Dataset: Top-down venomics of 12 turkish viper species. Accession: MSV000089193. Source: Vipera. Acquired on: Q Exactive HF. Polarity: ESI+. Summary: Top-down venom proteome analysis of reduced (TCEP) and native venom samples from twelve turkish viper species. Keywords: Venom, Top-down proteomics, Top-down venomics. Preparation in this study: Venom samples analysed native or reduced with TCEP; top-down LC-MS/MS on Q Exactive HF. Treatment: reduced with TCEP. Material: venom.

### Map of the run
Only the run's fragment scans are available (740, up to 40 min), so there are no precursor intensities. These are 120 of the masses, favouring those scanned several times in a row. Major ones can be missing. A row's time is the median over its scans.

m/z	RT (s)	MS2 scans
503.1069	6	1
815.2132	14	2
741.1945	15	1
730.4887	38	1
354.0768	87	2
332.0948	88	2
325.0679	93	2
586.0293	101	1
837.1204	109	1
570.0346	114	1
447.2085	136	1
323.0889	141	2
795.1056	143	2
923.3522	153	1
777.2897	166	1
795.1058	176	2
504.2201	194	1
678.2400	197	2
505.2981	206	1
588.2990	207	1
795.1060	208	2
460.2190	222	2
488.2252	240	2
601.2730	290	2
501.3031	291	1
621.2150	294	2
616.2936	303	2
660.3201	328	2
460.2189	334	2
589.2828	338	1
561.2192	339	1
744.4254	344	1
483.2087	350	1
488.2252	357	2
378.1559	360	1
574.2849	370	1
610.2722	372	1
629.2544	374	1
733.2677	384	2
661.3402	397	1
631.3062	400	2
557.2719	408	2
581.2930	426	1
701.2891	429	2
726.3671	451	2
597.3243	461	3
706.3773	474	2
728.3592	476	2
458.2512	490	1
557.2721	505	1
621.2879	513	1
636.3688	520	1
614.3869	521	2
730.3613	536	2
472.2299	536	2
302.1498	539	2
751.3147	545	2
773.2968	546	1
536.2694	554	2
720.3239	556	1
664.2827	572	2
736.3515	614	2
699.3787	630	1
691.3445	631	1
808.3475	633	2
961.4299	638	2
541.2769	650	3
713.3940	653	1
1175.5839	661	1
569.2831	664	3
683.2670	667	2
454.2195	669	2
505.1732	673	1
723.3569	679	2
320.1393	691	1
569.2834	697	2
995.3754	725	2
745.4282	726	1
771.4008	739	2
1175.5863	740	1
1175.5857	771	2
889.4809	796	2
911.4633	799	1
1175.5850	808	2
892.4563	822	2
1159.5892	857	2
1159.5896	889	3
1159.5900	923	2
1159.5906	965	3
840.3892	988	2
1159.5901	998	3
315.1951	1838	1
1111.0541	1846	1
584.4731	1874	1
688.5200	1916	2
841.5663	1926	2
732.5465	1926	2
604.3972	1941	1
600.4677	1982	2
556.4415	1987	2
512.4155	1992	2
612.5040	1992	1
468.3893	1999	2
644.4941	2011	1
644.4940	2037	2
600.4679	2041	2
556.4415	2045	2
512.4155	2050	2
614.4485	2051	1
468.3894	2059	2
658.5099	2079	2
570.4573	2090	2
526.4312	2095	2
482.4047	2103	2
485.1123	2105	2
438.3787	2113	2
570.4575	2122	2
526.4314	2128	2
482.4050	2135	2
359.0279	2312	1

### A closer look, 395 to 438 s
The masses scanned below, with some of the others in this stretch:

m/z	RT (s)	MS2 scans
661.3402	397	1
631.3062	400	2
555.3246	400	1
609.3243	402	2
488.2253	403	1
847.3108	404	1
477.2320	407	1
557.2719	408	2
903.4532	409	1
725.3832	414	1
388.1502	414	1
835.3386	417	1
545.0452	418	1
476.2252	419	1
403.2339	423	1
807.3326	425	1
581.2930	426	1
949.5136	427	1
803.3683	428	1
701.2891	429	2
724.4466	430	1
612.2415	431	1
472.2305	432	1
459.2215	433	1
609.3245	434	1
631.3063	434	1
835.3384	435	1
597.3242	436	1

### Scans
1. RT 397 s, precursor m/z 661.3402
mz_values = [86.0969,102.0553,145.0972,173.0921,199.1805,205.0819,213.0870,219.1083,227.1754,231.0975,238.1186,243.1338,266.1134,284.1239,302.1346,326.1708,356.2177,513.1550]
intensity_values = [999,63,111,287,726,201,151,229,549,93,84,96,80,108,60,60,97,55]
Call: Small ions: 173.0921 C7H13N2O3+, 145.0972 C6H13N2O2+, 102.0553 C4H8NO2+, 86.0969 C5H12N+. Possible markers: 86.0969 (leucine or isoleucine immonium). Formula: undetermined. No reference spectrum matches.

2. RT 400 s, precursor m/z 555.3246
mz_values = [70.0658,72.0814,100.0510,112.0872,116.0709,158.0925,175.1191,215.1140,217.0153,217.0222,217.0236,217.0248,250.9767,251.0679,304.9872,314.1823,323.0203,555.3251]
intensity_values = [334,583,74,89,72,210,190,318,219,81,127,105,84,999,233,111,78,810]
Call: Small ions: 158.0925 C6H12N3O2+, 116.0709 C5H10NO2+, 112.0872 C5H10N3+, 100.0510 C3H6N3O+, 72.0814 C4H10N+, 70.0658 C4H8N+. Possible markers: 70.0658 (proline immonium). Formula: undetermined. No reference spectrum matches.

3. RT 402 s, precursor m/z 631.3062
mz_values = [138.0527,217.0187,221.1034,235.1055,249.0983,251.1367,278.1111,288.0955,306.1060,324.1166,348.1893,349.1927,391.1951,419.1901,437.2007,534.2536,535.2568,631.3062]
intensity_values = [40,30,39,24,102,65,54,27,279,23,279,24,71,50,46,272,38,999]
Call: C28H44N6NaO9+; most likely C28H44N6O9 as [M+Na]+. No structure assigned. (p = 0.99). Class: Polypeptides.
Peak assignments: 138.0527: C5H9NNaO2+ | 235.1055: C10H16N2NaO3+ | 534.2536: C23H37N5NaO8+ | 631.3062: precursor

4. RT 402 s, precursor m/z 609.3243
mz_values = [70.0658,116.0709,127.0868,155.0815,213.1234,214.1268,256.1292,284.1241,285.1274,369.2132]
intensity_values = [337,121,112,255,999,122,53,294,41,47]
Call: C28H45N6O9+; most likely C28H44N6O9 as [M+H]+. No structure assigned. (p = 0.99). Class: Polypeptides.
Peak assignments: 70.0658: C4H8N+ | 116.0709: C5H10NO2+ | 127.0868: C6H11N2O+ | 155.0815: C7H11N2O2+ | 213.1234: C10H17N2O3+ | 256.1292: C11H18N3O4+ | 284.1241: C12H18N3O5+ | 369.2132: C16H33O9+

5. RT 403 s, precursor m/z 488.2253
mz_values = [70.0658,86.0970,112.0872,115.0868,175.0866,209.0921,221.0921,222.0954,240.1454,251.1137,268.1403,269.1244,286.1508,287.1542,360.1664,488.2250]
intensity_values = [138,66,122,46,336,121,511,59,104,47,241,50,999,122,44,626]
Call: C22H30N7O6+; most likely C22H29N7O6 as [M+H]+. No structure assigned. (p = 0.94).
Peak assignments: 70.0658: C4H8N+ | 86.0970: C5H12N+ | 112.0872: C5H10N3+ | 115.0868: C5H11N2O+ | 175.0866: C10H11N2O+ | 209.0921: C10H13N2O3+ | 221.0921: C11H13N2O3+ | 251.1137: C11H15N4O3+ | 268.1403: C11H18N5O3+ | 269.1244: C11H17N4O4+ | 286.1508: C11H20N5O4+ | 488.2250: precursor
Chance of each structure for C22H29N7O6 [M+H]+: N=C(N)NCCCC(NC(=O)C1CCC(=O)N1)C(=O)NC(Cc1c[nH]c2ccc(O)cc12)C(=O)O (in silico) (0.21) | other (0.79)

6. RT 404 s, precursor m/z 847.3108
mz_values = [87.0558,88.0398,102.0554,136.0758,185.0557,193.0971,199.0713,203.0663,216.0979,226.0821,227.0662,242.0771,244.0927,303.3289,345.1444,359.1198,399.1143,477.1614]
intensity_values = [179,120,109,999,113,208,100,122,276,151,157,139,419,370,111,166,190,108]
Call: Small ions: 136.0758 C8H10NO+, 102.0554 C4H8NO2+, 88.0398 C3H6NO2+, 87.0558 C3H7N2O+. Possible markers: 136.0758 (tyrosine immonium). Formula: undetermined. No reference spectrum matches.

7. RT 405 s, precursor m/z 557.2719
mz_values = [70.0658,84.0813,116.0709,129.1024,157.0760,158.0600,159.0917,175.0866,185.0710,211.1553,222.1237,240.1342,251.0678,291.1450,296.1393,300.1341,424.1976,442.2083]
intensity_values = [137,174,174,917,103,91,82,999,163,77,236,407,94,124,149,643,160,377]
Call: Small ions: 159.0917 C10H11N2+, 158.0600 C10H8NO+, 157.0760 C10H9N2+, 116.0709 C5H10NO2+, 84.0813 C5H10N+, 70.0658 C4H8N+. Possible markers: 84.0813 (lysine or pipecolate immonium). Formula: undetermined. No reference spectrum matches.

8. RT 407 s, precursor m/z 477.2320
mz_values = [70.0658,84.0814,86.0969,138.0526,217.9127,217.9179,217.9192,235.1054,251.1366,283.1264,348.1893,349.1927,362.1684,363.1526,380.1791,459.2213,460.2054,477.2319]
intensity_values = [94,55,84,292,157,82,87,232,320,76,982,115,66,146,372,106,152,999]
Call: C21H34N4NaO7+; most likely C21H34N4O7 as [M+Na]+. No structure assigned. (p = 0.99).
Peak assignments: 70.0658: C4H8N+ | 84.0814: C5H10N+ | 86.0969: C5H12N+ | 138.0526: C5H9NNaO2+ | 363.1526: C16H24N2NaO6+ | 477.2319: precursor

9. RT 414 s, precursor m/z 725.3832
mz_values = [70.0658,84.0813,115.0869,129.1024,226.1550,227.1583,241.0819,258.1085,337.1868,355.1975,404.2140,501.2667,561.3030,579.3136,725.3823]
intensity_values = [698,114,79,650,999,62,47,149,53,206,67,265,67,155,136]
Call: Small ions: 115.0869 C5H11N2O+, 84.0813 C5H10N+, 70.0658 C4H8N+. Possible markers: 70.0658 (proline immonium). Formula: undetermined. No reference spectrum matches.

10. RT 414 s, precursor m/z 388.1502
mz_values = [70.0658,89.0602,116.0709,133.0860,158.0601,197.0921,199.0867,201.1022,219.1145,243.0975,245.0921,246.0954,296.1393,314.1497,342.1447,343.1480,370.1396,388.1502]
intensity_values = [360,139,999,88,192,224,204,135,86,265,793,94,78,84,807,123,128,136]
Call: C19H22N3O6+; most likely C19H21N3O6 as [M+H]+. No structure assigned. (p = 0.99). Class: Carboxylic acids and derivatives.
Peak assignments: 70.0658: C4H8N+ | 89.0602: C4H9O2+ | 116.0709: C5H10NO2+ | 133.0860: C6H13O3+ | 158.0601: C10H8NO+ | 197.0921: C9H13N2O3+ | 199.0867: C12H11N2O+ | 201.1022: C12H13N2O+ | 243.0975: C10H15N2O5+ | 245.0921: C13H13N2O3+ | 296.1393: C17H18N3O2+ | 388.1502: precursor

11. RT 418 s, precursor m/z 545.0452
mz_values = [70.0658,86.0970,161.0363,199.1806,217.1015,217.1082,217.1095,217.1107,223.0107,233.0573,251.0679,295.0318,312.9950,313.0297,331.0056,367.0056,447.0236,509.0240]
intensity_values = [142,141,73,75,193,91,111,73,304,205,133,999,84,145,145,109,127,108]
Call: Small ions: 86.0970 C5H12N+, 70.0658 C4H8N+. Formula: undetermined. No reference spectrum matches.

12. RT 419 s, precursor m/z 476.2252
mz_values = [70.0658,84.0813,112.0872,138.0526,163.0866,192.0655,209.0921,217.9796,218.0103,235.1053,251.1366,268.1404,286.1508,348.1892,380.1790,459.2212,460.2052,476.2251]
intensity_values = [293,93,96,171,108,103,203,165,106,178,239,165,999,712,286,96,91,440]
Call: Small ions: 163.0866 C9H11N2O+, 112.0872 C5H10N3+, 84.0813 C5H10N+, 70.0658 C4H8N+. Possible markers: 70.0658 (proline immonium). Formula: undetermined. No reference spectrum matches.

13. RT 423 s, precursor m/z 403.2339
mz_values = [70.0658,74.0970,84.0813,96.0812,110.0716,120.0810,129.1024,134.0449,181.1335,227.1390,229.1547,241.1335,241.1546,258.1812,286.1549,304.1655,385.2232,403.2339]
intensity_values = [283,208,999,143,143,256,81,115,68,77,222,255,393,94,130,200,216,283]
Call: C21H31N4O4+; most likely C21H30N4O4 as [M+H]+. No structure assigned. (p = 0.80).
Peak assignments: 70.0658: C4H8N+ | 74.0970: C4H12N+ | 84.0813: C5H10N+ | 96.0812: C6H10N+ | 110.0716: C5H8N3+ | 120.0810: C8H10N+ | 134.0449: C4H8NO4+ | 181.1335: C10H17N2O+ | 227.1390: C11H19N2O3+ | 229.1547: C11H21N2O3+ | 241.1335: C15H17N2O+ | 241.1546: C12H21N2O3+ | 258.1812: C12H24N3O3+ | 286.1549: C16H20N3O2+ | 304.1655: C16H22N3O3+ | 403.2339: precursor

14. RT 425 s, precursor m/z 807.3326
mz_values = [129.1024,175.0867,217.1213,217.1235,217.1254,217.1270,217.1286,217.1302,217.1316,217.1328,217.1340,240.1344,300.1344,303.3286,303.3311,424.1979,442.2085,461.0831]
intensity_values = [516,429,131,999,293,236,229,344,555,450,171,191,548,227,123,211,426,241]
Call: Formula: undetermined. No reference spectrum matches.

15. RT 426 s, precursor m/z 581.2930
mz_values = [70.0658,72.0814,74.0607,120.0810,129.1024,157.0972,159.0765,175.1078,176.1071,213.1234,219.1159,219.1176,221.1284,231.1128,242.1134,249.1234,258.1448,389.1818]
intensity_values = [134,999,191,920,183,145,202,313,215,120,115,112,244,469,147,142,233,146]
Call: Small ions: 159.0765 C6H11N2O3+, 157.0972 C7H13N2O2+, 120.0810 C8H10N+, 74.0607 C3H8NO+, 72.0814 C4H10N+, 70.0658 C4H8N+. Possible markers: 120.0810 (phenylalanine immonium). Formula: undetermined. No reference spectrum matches.

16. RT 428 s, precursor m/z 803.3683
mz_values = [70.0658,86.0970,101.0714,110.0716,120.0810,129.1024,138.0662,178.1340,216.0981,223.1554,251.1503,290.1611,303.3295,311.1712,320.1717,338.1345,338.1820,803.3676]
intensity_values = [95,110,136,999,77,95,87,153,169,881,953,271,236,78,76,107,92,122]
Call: Tentative composition C35H51N10O12+. (p = 0.58).
Peak assignments: 70.0658: C4H8N+ | 86.0970: C5H12N+ | 101.0714: C4H9N2O+ | 110.0716: C5H8N3+ | 120.0810: C8H10N+ | 138.0662: C6H8N3O+ | 178.1340: C10H16N3+ | 216.0981: C8H14N3O4+ | 311.1712: C13H27O8+ | 338.1345: C13H18N6O5+• | 338.1820: C14H28NO8+ | 803.3676: precursor
Chance of each structure for C35H50N10O12 [M+H]+: CCC(C)C(NC(=O)C(N)Cc1cnc[nH]1)C(=O)NC(CC(N)=O)C(=O)NC(CCC(N)=O)C(=O)NC(CCC(=O)O)C(=O)NC(Cc1ccc(O)cc1)C(=O)O (in silico) (0.11) | other (0.89)

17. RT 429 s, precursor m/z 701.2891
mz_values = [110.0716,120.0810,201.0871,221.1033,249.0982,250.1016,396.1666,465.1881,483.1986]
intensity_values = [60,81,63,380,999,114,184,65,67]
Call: C31H41N8O11+; most likely C31H40N8O11 as [M+H]+. No structure assigned. (p = 0.95). Class: Polypeptides.
Peak assignments: 110.0716: C5H8N3+ | 120.0810: C8H10N+ | 201.0871: C8H13N2O4+
Chance of each structure for C31H40N8O11 [M+H]+: CC(NC(=O)C(CCC(=O)O)NC(=O)C(CO)NC(=O)C(Cc1ccccc1)NC(=O)C(Cc1cnc[nH]1)NC(=O)C1CCC(=O)N1)C(=O)O (in silico) (0.21) | other (0.79)

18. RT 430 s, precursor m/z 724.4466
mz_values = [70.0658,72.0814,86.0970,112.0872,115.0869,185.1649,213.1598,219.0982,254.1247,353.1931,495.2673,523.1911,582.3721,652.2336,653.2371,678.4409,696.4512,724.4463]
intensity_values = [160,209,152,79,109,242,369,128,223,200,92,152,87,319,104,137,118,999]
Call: Small ions: 115.0869 C5H11N2O+, 112.0872 C5H10N3+, 86.0970 C5H12N+, 72.0814 C4H10N+, 70.0658 C4H8N+. Possible markers: 86.0970 (leucine or isoleucine immonium), 70.0658 (proline immonium). Formula: undetermined. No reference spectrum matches.

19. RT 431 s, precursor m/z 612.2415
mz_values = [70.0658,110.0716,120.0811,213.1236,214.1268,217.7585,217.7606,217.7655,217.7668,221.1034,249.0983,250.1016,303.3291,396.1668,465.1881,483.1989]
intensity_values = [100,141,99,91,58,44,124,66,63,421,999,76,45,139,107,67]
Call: Small ions: 120.0811 C8H10N+, 110.0716 C5H8N3+, 70.0658 C4H8N+. Formula: undetermined. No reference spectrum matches.

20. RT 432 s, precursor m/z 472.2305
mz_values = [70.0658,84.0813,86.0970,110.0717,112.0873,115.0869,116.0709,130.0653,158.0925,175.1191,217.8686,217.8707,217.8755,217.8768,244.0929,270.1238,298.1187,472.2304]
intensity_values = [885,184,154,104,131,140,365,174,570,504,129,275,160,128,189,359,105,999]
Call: Small ions: 158.0925 C6H12N3O2+, 130.0653 C9H8N+, 116.0709 C5H10NO2+, 115.0869 C5H11N2O+, 112.0873 C5H10N3+, 110.0717 C5H8N3+, 86.0970 C5H12N+, 84.0813 C5H10N+, 70.0658 C4H8N+. Possible markers: 130.0653 (indole methylene), 86.0970 (leucine or isoleucine immonium), 84.0813 (lysine or pipecolate immonium). Formula: undetermined. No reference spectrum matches.

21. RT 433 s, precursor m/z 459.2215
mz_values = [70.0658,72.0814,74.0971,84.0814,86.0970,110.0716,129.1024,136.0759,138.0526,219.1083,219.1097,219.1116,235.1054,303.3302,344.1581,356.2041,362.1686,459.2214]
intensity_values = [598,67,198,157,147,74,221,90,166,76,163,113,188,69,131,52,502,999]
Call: Small ions: 136.0759 C8H10NO+, 110.0716 C5H8N3+, 86.0970 C5H12N+, 84.0814 C5H10N+, 74.0971 C4H12N+, 72.0814 C4H10N+, 70.0658 C4H8N+. Possible markers: 136.0759 (tyrosine immonium), 86.0970 (leucine or isoleucine immonium), 84.0814 (lysine or pipecolate immonium). Formula: undetermined. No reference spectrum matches.

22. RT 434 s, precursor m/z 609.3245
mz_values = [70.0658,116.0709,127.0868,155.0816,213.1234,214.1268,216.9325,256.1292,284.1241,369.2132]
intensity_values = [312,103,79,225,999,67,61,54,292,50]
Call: C28H45N6O9+; most likely C28H44N6O9 as [M+H]+. No structure assigned. (p = 0.99). Class: Polypeptides.
Peak assignments: 70.0658: C4H8N+ | 116.0709: C5H10NO2+ | 127.0868: C6H11N2O+ | 155.0816: C7H11N2O2+ | 213.1234: C10H17N2O3+ | 256.1292: C11H18N3O4+ | 284.1241: C12H18N3O5+ | 369.2132: C16H33O9+

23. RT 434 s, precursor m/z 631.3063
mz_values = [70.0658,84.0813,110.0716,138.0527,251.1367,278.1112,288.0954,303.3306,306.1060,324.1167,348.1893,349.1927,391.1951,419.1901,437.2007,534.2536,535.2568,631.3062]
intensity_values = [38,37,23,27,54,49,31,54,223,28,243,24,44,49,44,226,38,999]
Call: C28H44N6NaO9+; most likely C28H44N6O9 as [M+Na]+. No structure assigned. (p = 0.99). Class: Polypeptides.
Peak assignments: 70.0658: C4H8N+ | 84.0813: C5H10N+ | 110.0716: C5H8N3+ | 138.0527: C5H9NNaO2+ | 534.2536: C23H37N5NaO8+ | 631.3062: precursor

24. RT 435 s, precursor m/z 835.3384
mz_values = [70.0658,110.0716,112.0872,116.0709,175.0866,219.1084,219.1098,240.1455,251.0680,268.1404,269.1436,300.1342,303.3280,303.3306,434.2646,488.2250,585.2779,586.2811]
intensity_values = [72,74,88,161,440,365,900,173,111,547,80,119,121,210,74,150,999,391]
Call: Small ions: 116.0709 C5H10NO2+, 112.0872 C5H10N3+, 110.0716 C5H8N3+, 70.0658 C4H8N+. Formula: undetermined. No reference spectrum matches.

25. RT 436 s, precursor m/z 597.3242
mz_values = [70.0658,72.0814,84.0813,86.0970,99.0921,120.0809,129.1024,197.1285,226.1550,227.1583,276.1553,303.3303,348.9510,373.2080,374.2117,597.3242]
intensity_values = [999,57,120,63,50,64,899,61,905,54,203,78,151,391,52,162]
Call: Small ions: 120.0809 C8H10N+, 99.0921 C5H11N2+, 86.0970 C5H12N+, 84.0813 C5H10N+, 72.0814 C4H10N+, 70.0658 C4H8N+. Possible markers: 70.0658 (proline immonium). Formula: undetermined. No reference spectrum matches.

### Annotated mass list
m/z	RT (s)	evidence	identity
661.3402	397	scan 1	unknown
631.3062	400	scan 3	probably C28H44N6O9 [M+Na]+
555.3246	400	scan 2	unknown
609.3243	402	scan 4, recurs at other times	probably C28H44N6O9 [M+H]+ (perhaps background, or a peak's tail)
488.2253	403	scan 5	probably C22H29N7O6 [M+H]+
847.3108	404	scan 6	unknown
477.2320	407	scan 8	probably C21H34N4O7 [M+Na]+
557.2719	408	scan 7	unknown
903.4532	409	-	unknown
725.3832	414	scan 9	unknown
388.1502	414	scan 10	probably C19H21N3O6 [M+H]+
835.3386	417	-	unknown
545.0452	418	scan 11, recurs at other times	unknown (perhaps background, or a peak's tail)
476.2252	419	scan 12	unknown
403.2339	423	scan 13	probably C21H30N4O4 [M+H]+
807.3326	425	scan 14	unknown
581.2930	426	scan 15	unknown
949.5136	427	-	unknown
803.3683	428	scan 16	tentatively C35H51N10O12+
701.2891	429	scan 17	probably C31H40N8O11 [M+H]+
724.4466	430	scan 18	unknown
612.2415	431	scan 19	unknown
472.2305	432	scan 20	unknown
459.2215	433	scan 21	unknown
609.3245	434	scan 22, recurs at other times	probably C28H44N6O9 [M+H]+ (perhaps background, or a peak's tail)
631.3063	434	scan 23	probably C28H44N6O9 [M+Na]+
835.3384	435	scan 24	unknown
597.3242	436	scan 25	unknown